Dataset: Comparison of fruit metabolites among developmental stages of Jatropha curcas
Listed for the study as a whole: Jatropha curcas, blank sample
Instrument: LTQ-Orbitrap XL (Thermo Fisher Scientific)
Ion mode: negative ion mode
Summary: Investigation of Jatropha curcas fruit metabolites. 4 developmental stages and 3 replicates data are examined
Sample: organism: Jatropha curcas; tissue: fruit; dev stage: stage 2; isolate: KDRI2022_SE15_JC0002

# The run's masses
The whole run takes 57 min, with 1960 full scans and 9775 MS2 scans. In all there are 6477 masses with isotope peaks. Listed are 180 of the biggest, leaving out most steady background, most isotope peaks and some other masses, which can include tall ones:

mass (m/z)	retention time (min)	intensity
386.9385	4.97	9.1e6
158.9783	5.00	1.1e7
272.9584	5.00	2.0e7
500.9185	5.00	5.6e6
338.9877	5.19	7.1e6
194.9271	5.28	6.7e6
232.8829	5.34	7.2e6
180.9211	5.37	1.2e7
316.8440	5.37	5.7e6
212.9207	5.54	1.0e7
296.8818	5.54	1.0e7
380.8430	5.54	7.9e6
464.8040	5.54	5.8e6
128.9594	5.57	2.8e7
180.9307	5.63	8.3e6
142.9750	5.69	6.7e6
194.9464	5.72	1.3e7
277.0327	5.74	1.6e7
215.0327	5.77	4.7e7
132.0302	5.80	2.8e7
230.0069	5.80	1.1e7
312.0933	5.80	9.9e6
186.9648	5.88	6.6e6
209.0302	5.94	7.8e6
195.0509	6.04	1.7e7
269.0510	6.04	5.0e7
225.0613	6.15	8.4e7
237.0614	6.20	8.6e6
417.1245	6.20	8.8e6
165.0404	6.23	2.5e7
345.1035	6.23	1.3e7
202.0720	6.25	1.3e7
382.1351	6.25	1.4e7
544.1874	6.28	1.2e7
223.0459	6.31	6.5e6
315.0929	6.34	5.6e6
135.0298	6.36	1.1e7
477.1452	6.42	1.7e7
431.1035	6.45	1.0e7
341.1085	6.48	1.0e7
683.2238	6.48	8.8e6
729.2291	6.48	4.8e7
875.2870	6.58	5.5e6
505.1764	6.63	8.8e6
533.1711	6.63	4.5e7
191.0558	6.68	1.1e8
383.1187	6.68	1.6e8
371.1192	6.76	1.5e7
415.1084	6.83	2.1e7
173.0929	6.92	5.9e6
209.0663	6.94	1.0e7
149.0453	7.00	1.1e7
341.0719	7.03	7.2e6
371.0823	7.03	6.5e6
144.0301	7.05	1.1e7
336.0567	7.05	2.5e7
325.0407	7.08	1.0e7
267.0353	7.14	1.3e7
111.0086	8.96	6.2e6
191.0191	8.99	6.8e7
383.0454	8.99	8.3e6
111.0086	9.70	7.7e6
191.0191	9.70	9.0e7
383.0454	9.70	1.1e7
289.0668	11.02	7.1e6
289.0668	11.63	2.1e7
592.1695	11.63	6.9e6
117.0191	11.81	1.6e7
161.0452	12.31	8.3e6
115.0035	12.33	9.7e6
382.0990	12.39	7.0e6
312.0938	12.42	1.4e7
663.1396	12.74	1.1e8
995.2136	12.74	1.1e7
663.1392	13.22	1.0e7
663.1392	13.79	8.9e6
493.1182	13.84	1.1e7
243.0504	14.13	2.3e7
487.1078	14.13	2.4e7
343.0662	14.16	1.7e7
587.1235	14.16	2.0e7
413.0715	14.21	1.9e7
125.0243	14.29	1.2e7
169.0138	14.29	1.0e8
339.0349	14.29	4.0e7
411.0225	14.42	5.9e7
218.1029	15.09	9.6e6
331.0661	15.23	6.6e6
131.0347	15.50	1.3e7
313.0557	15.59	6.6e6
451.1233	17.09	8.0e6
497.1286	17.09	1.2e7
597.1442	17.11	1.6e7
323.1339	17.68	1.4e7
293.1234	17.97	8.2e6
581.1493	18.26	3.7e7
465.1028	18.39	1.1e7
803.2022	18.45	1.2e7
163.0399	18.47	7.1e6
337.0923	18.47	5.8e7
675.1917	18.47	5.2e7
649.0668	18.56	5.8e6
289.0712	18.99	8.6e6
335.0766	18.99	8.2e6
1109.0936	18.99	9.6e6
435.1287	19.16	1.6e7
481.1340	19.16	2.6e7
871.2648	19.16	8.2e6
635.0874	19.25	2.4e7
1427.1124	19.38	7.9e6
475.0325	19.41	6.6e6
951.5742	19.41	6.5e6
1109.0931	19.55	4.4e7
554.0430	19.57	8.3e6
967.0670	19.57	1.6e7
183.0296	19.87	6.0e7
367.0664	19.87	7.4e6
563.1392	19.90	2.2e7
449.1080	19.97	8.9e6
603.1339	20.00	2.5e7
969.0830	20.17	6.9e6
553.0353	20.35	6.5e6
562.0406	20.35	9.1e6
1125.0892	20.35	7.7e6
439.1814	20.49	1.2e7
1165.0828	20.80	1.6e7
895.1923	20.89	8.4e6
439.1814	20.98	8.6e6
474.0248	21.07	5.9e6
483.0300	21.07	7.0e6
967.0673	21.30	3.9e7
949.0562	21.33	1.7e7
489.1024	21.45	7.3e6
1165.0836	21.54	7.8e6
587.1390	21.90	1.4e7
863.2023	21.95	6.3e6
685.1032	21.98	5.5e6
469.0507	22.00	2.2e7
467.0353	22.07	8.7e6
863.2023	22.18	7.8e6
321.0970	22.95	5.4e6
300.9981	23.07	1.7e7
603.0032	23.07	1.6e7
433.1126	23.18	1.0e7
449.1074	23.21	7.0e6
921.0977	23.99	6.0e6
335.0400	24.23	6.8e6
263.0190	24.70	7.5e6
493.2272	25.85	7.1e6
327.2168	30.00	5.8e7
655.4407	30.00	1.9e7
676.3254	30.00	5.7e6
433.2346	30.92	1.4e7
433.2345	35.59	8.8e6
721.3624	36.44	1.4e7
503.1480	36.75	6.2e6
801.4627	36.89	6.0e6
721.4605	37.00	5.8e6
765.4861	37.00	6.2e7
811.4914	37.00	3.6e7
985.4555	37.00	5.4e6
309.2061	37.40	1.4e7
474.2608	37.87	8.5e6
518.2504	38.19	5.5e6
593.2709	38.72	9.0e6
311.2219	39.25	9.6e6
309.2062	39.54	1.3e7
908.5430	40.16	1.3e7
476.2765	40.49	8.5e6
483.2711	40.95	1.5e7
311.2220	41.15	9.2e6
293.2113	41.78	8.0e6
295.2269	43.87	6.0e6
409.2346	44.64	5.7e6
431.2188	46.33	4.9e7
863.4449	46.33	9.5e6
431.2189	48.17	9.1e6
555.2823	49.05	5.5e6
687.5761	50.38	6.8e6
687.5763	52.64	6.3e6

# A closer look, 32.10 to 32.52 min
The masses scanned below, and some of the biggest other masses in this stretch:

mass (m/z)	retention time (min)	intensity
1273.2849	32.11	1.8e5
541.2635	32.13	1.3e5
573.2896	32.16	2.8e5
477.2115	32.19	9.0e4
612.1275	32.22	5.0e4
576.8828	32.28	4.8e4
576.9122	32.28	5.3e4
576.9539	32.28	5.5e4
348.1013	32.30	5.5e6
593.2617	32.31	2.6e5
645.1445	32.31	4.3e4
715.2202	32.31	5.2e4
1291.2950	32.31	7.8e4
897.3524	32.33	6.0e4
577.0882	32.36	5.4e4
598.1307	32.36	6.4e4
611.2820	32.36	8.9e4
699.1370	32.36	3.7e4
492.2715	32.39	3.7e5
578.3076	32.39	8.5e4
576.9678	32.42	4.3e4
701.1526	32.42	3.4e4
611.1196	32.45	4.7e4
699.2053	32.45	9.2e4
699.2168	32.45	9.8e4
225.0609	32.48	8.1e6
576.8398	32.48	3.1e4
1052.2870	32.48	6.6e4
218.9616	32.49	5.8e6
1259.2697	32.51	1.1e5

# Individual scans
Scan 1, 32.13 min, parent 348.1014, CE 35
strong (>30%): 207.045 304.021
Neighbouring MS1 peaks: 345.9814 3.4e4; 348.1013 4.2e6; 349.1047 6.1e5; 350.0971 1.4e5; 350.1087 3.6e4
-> [M-H]- of C16H19N3O4S; a weak lead is Ampicillin, CC1(C)SC2C(NC(=O)C(N)c3ccccc3)C(=O)N2C1C(=O)O or something close to it. This scan alone may not settle the call.

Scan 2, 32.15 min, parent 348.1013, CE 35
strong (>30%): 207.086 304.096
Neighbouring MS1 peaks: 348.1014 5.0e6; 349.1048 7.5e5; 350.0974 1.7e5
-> [M-H]- of C16H19N3O4S; a weak lead is Ampicillin, CC1(C)SC2C(NC(=O)C(N)c3ccccc3)C(=O)N2C1C(=O)O or something close to it. This scan alone may not settle the call.
Peak assignments: m/z 207.086 C12H15OS-

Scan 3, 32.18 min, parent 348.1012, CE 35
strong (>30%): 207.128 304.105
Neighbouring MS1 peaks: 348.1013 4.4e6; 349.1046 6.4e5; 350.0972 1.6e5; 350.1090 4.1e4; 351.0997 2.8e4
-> Ion formula probably C16H18N3O4S-. This scan alone may not settle the call.

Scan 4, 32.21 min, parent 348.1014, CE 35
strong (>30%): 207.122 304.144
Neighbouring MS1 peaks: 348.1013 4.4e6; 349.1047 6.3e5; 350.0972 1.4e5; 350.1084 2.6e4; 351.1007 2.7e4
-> Ion formula probably C16H18N3O4S-. This scan alone may not settle the call. Much of the strong signal is not assigned to this ion.

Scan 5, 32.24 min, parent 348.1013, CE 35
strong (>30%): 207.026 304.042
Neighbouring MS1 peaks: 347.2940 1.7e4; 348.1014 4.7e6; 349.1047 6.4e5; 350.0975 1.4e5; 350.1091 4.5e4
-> [M-H]- of C16H19N3O4S; a weak lead is Ampicillin, CC1(C)SC2C(NC(=O)C(N)c3ccccc3)C(=O)N2C1C(=O)O or something close to it. This scan alone may not settle the call.
Peak assignments: m/z 304.042 C13H10N3O4S- (loss of C3H8)

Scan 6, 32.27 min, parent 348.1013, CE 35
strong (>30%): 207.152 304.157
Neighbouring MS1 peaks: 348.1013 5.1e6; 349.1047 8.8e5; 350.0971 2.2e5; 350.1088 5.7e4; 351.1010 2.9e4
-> Ion formula probably C16H18N3O4S-. This scan alone may not settle the call. Much of the strong signal is not assigned to this ion.

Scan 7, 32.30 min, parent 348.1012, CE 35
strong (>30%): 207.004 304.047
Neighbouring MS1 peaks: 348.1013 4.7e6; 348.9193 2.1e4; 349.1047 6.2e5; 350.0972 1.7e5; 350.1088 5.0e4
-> Ion formula probably C16H18N3O4S-. This scan alone may not settle the call. Much of the strong signal is not assigned to this ion.

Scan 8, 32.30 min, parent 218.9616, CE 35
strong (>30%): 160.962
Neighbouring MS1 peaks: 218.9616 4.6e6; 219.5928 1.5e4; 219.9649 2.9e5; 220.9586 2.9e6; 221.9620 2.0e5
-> Composition C8H5Cl2O3-; not identified further. Much of the strong signal is not assigned to this ion.

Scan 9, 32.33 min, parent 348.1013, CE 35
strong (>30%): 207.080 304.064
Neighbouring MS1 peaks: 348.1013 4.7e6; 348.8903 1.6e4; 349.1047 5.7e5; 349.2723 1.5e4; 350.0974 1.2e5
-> Ion formula probably C16H18N3O4S-. This scan alone may not settle the call.

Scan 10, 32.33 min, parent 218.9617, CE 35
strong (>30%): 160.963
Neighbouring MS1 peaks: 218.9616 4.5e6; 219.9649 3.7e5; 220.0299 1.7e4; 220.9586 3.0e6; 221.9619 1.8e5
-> Tentatively 2,4-Dichlorophenoxyacetic acid, O=C(O)COc1ccc(Cl)cc1Cl (C8H6Cl2O3, [M-H]-). Much of the strong signal is not assigned to this ion.

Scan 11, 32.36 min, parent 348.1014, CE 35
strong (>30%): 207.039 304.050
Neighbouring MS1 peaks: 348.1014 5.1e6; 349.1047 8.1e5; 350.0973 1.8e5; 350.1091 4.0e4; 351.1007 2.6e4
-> [M-H]- of C16H19N3O4S; a weak lead is Ampicillin, CC1(C)SC2C(NC(=O)C(N)c3ccccc3)C(=O)N2C1C(=O)O or something close to it. This scan alone may not settle the call.
Peak assignments: m/z 207.039 C9H7N2O4-

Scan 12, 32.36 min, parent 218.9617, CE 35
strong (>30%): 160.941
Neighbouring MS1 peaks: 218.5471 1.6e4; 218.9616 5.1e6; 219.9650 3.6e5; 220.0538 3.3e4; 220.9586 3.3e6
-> Composition C8H5Cl2O3-; not identified further. This scan alone may not settle the call. Much of the strong signal is not assigned to this ion.

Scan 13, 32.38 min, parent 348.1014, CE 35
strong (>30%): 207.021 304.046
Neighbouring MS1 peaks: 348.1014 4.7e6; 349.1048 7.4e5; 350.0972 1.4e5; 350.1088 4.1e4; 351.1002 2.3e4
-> Ion formula probably C16H18N3O4S-. This scan alone may not settle the call. Much of the strong signal is not assigned to this ion.

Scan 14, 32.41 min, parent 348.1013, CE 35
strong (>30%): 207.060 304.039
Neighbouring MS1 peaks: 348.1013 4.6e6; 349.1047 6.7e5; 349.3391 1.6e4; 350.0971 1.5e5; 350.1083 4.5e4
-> [M-H]- of C16H19N3O4S; a weak lead is Ampicillin, CC1(C)SC2C(NC(=O)C(N)c3ccccc3)C(=O)N2C1C(=O)O or something close to it.
Chance of each structure for C16H19N3O4S [M-H]-: Ampicillin, CC1(C)SC2C(NC(=O)C(N)c3ccccc3)C(=O)N2C1C(=O)O 32%; Penicillin T, CC1(C)SC2C(NC(=O)Cc3ccc(N)cc3)C(=O)N2C1C(=O)O 5%; none of these 63%
Peak assignments: m/z 304.039 C13H10N3O4S- (loss of C3H8); m/z 207.060 C10H11N2OS-

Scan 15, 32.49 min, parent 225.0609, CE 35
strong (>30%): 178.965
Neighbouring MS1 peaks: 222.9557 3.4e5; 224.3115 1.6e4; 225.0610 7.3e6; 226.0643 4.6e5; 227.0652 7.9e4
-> Ion formula probably C7H13O8-. Much of the strong signal is not assigned to this ion.

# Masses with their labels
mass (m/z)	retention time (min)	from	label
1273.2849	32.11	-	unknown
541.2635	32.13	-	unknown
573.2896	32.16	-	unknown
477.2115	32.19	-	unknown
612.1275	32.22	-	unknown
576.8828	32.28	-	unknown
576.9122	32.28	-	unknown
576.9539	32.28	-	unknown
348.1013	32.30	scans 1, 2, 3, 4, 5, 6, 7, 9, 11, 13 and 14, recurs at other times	tentatively Ampicillin or an isomer, C16H19N3O4S [M-H]- (perhaps background, or a peak's tail)
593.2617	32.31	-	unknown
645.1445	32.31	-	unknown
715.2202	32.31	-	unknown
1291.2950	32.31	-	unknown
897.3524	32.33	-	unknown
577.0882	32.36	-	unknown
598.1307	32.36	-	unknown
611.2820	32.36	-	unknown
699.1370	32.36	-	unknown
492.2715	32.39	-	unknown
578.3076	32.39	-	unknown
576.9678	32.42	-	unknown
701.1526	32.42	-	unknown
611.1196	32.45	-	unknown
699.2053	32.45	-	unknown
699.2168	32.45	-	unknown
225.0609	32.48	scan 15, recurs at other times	tentatively C7H13O8- (the spectrum may be mixed) (perhaps background, or a peak's tail)
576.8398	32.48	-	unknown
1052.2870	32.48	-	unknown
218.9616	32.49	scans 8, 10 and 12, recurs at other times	tentatively 2,4-Dichlorophenoxyacetic acid, C8H6Cl2O3 [M-H]- (the spectrum may be mixed) (perhaps background, or a peak's tail)
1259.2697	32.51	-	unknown